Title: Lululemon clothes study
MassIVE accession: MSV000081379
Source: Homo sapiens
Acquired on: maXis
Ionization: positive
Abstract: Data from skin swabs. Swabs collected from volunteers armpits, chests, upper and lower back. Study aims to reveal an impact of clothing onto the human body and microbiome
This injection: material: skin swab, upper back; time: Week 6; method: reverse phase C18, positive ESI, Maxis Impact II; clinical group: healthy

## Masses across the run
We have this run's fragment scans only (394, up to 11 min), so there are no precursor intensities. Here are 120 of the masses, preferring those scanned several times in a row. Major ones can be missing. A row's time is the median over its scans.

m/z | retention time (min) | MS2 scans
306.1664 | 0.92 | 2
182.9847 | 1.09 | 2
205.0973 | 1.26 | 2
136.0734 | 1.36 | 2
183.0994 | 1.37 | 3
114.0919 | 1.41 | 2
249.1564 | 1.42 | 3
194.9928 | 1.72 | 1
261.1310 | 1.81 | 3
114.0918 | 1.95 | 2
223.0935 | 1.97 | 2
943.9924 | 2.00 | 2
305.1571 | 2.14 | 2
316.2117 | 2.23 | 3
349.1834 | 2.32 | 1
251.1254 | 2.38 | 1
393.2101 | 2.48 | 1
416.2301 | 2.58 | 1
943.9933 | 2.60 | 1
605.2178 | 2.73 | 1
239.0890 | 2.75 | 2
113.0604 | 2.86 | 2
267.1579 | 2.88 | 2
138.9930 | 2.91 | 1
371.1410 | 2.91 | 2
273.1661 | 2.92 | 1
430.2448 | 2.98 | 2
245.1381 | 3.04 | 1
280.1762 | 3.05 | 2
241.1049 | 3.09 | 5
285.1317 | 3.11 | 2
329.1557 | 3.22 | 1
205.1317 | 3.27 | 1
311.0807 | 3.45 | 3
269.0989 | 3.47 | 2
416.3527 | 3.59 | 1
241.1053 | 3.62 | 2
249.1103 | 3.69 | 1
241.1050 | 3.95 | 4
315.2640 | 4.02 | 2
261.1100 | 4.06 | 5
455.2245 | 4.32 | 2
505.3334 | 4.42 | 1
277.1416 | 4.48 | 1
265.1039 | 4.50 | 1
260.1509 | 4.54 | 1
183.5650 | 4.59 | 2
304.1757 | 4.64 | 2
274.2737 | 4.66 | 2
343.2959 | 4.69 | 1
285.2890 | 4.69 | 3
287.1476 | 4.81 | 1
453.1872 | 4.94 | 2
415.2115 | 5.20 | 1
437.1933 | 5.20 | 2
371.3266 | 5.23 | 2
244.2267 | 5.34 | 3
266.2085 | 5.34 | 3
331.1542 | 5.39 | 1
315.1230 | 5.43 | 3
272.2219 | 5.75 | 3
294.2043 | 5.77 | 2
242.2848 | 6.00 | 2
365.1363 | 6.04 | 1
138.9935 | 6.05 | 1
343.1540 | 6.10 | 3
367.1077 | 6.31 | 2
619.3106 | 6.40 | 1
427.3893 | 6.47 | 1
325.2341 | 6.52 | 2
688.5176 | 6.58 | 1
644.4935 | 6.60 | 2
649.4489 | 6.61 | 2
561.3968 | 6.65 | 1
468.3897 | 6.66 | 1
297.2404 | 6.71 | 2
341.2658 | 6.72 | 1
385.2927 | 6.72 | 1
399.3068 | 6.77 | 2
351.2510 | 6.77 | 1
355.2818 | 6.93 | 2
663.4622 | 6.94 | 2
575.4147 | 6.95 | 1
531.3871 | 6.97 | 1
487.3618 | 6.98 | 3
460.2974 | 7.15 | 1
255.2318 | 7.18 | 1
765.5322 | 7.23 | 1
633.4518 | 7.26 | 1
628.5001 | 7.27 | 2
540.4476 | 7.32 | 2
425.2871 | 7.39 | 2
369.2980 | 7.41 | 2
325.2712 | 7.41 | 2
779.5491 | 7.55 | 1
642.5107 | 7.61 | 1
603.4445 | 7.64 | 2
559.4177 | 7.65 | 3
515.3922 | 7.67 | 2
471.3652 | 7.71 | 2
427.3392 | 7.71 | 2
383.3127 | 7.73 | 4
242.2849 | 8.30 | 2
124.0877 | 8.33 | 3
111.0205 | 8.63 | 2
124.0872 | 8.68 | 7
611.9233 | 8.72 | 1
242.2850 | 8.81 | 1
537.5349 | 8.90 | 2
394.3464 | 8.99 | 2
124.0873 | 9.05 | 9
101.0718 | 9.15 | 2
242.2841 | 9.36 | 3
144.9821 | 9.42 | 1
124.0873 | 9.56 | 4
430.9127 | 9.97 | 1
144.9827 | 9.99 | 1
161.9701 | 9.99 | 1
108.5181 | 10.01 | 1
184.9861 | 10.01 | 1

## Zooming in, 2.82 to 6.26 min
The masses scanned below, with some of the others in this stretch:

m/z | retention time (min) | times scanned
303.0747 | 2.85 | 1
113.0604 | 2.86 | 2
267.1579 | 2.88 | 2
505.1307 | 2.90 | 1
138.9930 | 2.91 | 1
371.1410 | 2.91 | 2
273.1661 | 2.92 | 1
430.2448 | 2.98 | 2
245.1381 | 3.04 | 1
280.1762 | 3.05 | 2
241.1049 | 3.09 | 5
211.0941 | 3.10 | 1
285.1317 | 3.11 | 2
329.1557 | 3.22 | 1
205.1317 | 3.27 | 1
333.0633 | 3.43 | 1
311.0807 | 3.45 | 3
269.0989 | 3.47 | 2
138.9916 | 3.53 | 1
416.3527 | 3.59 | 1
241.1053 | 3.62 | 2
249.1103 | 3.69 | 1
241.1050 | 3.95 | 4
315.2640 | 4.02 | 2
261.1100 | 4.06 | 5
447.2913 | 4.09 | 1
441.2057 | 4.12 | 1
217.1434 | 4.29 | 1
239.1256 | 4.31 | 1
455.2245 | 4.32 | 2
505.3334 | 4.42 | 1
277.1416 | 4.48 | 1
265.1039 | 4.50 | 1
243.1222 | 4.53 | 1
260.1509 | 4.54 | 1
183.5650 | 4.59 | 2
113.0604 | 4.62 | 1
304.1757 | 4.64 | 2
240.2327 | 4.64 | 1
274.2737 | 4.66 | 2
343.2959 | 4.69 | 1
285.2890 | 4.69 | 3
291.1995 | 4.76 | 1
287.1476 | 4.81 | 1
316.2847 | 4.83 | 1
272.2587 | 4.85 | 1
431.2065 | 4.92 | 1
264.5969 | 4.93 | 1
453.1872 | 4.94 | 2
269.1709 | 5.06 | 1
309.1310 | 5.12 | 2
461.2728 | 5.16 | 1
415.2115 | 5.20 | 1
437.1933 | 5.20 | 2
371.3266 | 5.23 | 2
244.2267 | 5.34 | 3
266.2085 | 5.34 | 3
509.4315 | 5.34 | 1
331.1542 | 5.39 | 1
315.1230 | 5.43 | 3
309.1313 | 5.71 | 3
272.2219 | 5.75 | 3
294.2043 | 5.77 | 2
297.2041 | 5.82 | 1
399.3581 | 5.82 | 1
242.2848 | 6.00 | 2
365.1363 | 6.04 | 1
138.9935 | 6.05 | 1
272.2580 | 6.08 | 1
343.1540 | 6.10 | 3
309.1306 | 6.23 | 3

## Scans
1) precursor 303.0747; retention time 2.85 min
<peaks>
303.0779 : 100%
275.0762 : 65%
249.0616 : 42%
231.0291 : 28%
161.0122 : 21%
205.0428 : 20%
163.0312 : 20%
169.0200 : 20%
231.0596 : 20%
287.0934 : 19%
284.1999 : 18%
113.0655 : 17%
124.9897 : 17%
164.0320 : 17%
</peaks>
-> No formula scored well. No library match.

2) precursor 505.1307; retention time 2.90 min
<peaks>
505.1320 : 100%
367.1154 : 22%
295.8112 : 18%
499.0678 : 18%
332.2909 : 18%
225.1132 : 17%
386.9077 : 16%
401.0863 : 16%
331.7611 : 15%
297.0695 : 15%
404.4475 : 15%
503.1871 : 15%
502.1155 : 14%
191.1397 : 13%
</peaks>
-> Tentative composition C22H26NaO12+. This ion alone may not settle the call. Some main peaks are unassigned, so the spectrum may be mixed.

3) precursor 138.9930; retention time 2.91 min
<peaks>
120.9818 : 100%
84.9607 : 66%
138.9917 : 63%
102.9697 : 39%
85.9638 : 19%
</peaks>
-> Reads as calcium adduct ion (CaCH7O5+).

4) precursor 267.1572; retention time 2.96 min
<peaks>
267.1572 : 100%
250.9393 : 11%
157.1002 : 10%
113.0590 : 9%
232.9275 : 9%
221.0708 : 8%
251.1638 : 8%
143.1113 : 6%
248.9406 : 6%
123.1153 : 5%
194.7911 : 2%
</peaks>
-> Tentative composition C15H23O4+. This scan alone may not settle the call.

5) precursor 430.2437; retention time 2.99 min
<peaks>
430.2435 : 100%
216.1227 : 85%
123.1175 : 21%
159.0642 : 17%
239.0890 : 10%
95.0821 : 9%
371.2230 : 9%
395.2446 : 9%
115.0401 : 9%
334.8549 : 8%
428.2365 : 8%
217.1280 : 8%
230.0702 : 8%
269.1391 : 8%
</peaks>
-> Tentatively COC(=O)CCC(=O)OCCN1C(C)(C)CC(OC(=O)CCC(=O)OC)CC1(C)C (C21H35NO8, [M+H]+). Class: Carboxylic acids and derivatives. This scan alone may not settle the call.
Chance of each structure for C21H35NO8 [M+H]+: COC(=O)CCC(=O)OCCN1C(C)(C)CC(OC(=O)CCC(=O)OC)CC1(C)C, p=0.61 | none of these, p=0.39
Annotated peaks: 115.0401: C5H7O3+ | 123.1175: C9H15+ | 159.0642: C7H11O4+ | 216.1227: C10H18NO4+ | 239.0890: C12H15O5+ | 269.1391: C14H21O5+ | 430.2435: C21H36NO8+ precursor

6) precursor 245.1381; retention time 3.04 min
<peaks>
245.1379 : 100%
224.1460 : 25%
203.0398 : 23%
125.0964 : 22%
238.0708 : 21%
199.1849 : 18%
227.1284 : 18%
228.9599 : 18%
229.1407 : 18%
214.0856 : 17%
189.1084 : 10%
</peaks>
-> Composition C12H21O5+; not identified further. This scan alone may not settle the call.

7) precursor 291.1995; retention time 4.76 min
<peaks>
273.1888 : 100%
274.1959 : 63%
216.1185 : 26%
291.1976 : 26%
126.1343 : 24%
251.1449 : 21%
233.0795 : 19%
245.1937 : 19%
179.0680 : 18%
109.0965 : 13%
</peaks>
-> Ion C15H31O3S+, likely [M+H]+ of C15H30O3S; structure open.
Annotated peaks: 245.1937: C14H29OS+ loss of CH2O2 | 273.1888: C15H29O2S+ loss of H2O | 291.1976: C15H31O3S+ precursor

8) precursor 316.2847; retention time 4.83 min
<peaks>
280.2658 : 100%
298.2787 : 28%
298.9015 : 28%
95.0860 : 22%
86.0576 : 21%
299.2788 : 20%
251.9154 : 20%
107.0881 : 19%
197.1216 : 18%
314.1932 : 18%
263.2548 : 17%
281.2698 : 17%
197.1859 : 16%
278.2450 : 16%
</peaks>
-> Tentative composition C18H38NO3+. Some main peaks are unassigned, so the spectrum may be mixed.

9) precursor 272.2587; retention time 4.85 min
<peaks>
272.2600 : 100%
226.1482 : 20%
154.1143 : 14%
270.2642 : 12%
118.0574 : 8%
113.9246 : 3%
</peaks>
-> Tentative composition C16H34NO2+.

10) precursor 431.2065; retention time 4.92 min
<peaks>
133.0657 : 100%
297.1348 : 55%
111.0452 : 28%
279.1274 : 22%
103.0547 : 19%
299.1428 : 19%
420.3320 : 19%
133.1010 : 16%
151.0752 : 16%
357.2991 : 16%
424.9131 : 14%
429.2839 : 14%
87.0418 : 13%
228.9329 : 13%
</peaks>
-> Ion C24H31O7+, likely [M+H]+ of C24H30O7; structure open. This scan alone may not settle the call.
Annotated peaks: 103.0547: C8H7+ | 111.0452: C6H7O2+ | 133.0657: C9H9O+ | 133.1010: C10H13+ | 151.0752: C9H11O2+ | 297.1348: C15H21O6+ | 299.1428: C22H19O+

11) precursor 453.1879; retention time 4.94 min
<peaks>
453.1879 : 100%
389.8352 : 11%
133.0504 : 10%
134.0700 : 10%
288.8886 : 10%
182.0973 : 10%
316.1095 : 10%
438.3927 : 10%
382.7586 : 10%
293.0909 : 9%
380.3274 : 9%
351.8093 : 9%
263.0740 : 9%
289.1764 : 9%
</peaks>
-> Comes out with scan 10, and together they fit one molecule, C24H30O7, as [M+H]+ there and [M+Na]+ here. The ion is then C24H30NaO7+.

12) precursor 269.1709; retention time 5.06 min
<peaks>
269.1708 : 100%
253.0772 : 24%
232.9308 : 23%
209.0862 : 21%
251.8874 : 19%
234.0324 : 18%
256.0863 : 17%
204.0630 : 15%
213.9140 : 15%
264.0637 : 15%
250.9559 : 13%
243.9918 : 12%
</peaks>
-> Composition C13H26NaO4+; not identified further. This ion alone may not settle the call. Some main peaks are unassigned, so the spectrum may be mixed.

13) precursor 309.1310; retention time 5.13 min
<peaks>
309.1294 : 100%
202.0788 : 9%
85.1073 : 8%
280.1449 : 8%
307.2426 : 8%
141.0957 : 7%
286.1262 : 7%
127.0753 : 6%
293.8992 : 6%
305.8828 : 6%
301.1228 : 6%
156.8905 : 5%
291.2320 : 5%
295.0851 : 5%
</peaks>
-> Tentative composition C14H22NaO6+. This ion alone may not settle the call.

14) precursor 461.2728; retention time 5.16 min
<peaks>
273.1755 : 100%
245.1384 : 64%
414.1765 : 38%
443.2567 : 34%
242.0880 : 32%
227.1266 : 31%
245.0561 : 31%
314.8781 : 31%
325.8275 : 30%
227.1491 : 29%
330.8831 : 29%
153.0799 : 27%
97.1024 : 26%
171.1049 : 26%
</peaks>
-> Composition C23H41O9+; not identified further. This scan alone may not settle the call. Some main peaks are unassigned, so the spectrum may be mixed.

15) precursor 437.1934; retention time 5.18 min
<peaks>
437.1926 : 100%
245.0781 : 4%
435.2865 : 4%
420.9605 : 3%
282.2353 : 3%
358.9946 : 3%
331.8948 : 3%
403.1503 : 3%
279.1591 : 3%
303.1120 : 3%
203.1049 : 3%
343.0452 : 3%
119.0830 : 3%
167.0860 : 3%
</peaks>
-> Tentative composition C24H30NaO6+. This ion alone may not settle the call.

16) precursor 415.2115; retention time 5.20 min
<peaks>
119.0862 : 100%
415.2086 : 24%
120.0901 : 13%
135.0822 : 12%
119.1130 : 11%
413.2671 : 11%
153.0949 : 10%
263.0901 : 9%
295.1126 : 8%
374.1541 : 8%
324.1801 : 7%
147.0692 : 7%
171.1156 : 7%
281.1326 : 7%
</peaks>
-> Ion C24H31O6+, likely [M+H]+ of C24H30O6; structure open.
Annotated peaks: 119.0862: C9H11+ | 135.0822: C9H11O+ | 171.1156: C13H15+ | 263.0901: C14H15O5+ | 281.1326: C22H17+ | 415.2086: C24H31O6+ precursor

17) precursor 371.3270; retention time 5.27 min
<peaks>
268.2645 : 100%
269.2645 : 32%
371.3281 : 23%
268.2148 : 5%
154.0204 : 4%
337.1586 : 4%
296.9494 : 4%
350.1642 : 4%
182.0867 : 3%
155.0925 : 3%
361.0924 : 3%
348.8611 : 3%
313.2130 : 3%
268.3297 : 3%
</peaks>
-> Tentative composition C21H43N2O3+. This scan alone may not settle the call.
Annotated peaks: 268.2645: C17H34NO+ | 371.3281: C21H43N2O3+ precursor

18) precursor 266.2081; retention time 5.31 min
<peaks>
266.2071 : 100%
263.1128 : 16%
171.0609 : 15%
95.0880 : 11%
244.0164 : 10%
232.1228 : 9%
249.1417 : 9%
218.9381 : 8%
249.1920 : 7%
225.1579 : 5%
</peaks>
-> Tentative composition C14H29NNaO2+. This ion alone may not settle the call.

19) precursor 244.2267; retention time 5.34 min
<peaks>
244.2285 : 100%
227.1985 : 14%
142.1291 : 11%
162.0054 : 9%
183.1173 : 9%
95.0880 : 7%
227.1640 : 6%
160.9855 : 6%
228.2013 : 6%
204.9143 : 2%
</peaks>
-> Tentative composition C14H30NO2+.

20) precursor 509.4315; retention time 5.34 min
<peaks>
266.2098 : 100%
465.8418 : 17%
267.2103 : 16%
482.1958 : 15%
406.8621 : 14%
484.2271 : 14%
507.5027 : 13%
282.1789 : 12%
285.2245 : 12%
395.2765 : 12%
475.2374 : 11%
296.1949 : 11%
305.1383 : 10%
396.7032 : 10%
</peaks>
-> Tentative composition C28H58N2NaO4+. This ion alone may not settle the call. Some main peaks are unassigned, so the spectrum may be mixed.

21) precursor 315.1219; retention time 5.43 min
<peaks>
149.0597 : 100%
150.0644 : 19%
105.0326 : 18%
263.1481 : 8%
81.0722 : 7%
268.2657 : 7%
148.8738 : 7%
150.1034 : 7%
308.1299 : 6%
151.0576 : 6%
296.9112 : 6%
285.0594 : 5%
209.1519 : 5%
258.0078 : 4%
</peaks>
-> Likely Diethylene glycol dibenzoate, O=C(OCCOCCOC(=O)c1ccccc1)c1ccccc1 (C18H18O5, [M+H]+). This scan alone may not settle the call.
Chance of each structure for C18H18O5 [M+H]+: Diethylene glycol dibenzoate, O=C(OCCOCCOC(=O)c1ccccc1)c1ccccc1, p=0.83 | none of these, p=0.17
Annotated peaks: 105.0326: C7H5O+ benzoyl | 149.0597: C9H9O2+

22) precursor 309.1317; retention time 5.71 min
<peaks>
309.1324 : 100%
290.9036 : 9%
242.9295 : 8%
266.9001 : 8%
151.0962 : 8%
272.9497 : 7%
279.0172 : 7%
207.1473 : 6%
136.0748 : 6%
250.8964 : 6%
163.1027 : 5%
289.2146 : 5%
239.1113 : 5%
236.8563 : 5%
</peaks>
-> Tentative composition C14H22NaO6+. This ion alone may not settle the call.

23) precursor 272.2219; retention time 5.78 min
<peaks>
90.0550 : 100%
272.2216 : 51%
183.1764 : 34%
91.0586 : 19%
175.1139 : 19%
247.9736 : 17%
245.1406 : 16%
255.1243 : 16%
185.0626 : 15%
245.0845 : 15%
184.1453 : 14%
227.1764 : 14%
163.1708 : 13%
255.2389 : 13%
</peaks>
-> Ion C15H30NO3+, likely [M+H]+ of C15H29NO3; structure open.

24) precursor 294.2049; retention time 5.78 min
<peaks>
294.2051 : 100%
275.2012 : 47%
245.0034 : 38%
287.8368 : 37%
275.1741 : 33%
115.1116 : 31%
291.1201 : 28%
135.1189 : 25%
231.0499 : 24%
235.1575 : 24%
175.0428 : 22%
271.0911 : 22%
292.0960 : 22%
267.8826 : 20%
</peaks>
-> Elutes with scan 23, and together they fit one molecule, C15H29NO3, as [M+H]+ there and [M+Na]+ here. The ion is then C15H29NNaO3+.

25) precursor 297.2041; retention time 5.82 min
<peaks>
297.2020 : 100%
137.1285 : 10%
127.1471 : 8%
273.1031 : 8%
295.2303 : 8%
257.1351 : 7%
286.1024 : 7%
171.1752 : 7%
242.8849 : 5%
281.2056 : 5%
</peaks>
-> Tentative composition C15H30NaO4+. This ion alone may not settle the call.

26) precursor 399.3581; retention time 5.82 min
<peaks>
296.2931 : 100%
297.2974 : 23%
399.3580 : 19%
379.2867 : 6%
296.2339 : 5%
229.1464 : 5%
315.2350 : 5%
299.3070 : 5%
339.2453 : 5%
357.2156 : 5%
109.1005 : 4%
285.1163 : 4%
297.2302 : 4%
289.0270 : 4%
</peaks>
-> [M+H]+ of C23H46N2O3; probably pendecamaine, CCCCCCCCCCCCCCCC(=O)NCCC[N+](C)(C)CC(=O)[O-] or a near isomer. Class: Carboxylic acids and derivatives. This scan alone may not settle the call.
Annotated peaks: 109.1005: C8H13+ | 296.2931: C19H38NO+ | 299.3070: C18H39N2O+ | 399.3580: C23H47N2O3+ precursor

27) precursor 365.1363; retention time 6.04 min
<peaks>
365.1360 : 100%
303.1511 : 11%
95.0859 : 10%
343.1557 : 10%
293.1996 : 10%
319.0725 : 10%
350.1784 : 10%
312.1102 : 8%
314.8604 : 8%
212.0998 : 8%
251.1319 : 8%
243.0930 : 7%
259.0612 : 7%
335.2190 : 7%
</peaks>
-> Tentative composition C20H22NaO5+. This ion alone may not settle the call.

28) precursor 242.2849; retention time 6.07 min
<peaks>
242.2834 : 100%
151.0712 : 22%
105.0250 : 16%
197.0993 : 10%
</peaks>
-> Tentative composition C16H36N+. This scan alone may not settle the call.

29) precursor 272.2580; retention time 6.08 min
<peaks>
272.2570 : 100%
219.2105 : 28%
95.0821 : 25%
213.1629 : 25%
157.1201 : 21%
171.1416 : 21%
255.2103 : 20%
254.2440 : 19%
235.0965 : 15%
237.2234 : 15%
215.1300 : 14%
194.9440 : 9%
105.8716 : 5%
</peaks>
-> Composition C16H34NO2+; not identified further.

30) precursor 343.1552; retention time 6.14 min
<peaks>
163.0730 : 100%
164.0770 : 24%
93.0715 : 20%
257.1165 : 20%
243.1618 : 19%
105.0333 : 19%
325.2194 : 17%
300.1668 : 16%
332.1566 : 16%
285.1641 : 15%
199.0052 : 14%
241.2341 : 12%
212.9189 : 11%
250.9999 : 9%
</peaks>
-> Tentative composition C20H23O5+. Some main peaks are unassigned, so the spectrum may be mixed.

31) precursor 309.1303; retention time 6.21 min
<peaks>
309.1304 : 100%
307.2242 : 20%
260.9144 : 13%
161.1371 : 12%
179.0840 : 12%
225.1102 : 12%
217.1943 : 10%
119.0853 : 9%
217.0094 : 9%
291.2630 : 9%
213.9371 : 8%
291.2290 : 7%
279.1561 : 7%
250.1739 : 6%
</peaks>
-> Composition C14H22NaO6+; not identified further. This ion alone may not settle the call.

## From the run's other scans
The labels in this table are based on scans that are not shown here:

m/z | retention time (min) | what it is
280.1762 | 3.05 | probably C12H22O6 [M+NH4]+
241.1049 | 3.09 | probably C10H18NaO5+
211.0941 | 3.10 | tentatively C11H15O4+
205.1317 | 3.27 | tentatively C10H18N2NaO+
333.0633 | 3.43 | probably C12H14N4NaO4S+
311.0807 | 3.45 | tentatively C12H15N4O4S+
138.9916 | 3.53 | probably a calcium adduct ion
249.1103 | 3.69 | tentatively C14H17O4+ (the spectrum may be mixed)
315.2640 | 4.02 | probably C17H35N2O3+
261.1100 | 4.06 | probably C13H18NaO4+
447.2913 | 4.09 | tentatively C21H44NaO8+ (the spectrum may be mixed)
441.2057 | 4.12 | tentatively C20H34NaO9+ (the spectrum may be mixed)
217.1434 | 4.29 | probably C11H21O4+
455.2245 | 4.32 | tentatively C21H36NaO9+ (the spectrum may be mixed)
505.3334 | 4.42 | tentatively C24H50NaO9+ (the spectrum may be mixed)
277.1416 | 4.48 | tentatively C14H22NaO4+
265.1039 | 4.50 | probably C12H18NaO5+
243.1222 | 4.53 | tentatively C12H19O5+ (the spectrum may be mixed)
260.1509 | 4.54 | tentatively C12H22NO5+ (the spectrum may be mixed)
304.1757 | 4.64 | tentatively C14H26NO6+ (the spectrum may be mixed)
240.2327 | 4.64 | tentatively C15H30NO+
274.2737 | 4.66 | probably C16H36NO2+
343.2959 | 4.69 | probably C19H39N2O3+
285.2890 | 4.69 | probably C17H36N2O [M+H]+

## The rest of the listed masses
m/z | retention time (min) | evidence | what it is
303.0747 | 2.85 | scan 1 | unassigned
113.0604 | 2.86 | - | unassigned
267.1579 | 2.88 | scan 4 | tentatively C15H23O4+
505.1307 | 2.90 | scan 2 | tentatively C22H26NaO12+ (the spectrum may be mixed)
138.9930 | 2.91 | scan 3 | probably a calcium adduct ion
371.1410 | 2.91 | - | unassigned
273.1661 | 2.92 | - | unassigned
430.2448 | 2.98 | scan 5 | tentatively COC(=O)CCC(=O)OCCN1C(C)(C)CC(OC(=O)CCC(=O)OC)CC1(C)C, C21H35NO8 [M+H]+, usually a lab contaminant
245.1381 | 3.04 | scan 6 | probably C12H21O5+
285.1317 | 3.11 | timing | probably [M+Na]+ of the molecule that gives 280.1762 (C12H22O6)
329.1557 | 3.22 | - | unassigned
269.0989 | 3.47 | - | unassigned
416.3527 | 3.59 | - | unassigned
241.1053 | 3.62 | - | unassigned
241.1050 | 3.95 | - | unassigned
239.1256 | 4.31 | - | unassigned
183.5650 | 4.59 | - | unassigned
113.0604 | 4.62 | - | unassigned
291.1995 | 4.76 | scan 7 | probably C15H30O3S [M+H]+
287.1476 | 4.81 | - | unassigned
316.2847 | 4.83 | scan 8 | tentatively C18H38NO3+ (the spectrum may be mixed)
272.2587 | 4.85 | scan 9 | tentatively C16H34NO2+
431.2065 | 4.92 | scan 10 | probably C24H30O7 [M+H]+
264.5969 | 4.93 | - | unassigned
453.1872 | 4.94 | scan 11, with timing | probably [M+Na]+ of the molecule that gives 431.2065 (C24H30O7)
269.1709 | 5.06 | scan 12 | probably C13H26NaO4+ (the spectrum may be mixed)
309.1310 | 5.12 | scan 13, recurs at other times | tentatively C14H22NaO6+ (perhaps background, or a peak's tail)
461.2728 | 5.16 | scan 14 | probably C23H41O9+ (the spectrum may be mixed)
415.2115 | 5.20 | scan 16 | probably C24H30O6 [M+H]+
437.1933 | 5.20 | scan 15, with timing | probably [M+Na]+ of the molecule that gives 415.2115 (C24H30O6)
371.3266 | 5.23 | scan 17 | tentatively C21H43N2O3+
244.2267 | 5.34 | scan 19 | tentatively C14H30NO2+
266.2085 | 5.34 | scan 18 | tentatively C14H29NNaO2+
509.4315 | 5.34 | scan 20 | tentatively C28H58N2NaO4+ (the spectrum may be mixed)
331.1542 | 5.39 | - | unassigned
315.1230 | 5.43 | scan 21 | likely Diethylene glycol dibenzoate, C18H18O5 [M+H]+, usually a lab contaminant
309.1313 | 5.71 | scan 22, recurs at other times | tentatively C14H22NaO6+ (perhaps background, or a peak's tail)
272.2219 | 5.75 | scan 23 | probably C15H29NO3 [M+H]+
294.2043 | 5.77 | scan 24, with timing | probably [M+Na]+ of the molecule that gives 272.2219 (C15H29NO3)
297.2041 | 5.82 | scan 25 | tentatively C15H30NaO4+
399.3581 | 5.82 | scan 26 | likely pendecamaine or an isomer, C23H46N2O3 [M+H]+, usually a lab contaminant
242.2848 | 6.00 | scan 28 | tentatively C16H36N+
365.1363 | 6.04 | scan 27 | tentatively C20H22NaO5+
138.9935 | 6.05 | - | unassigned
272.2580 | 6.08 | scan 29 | probably C16H34NO2+
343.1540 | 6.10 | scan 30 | tentatively C20H23O5+ (the spectrum may be mixed)
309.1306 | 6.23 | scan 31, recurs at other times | probably C14H22NaO6+ (perhaps background, or a peak's tail)

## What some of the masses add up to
- At 3.05 min, 2 masses probably come from one molecule, C12H22O6: 280.1762 [M+NH4]+ and 285.1317 [M+Na]+.
- At 4.92 min, 2 masses probably come from one molecule, C24H30O7: 431.2065 [M+H]+ and 453.1872 [M+Na]+.
- At 5.20 min, 2 masses probably come from one molecule, C24H30O6: 415.2115 [M+H]+ and 437.1933 [M+Na]+.
- At 5.75 min, 2 masses probably come from one molecule, C15H29NO3: 272.2219 [M+H]+ and 294.2043 [M+Na]+.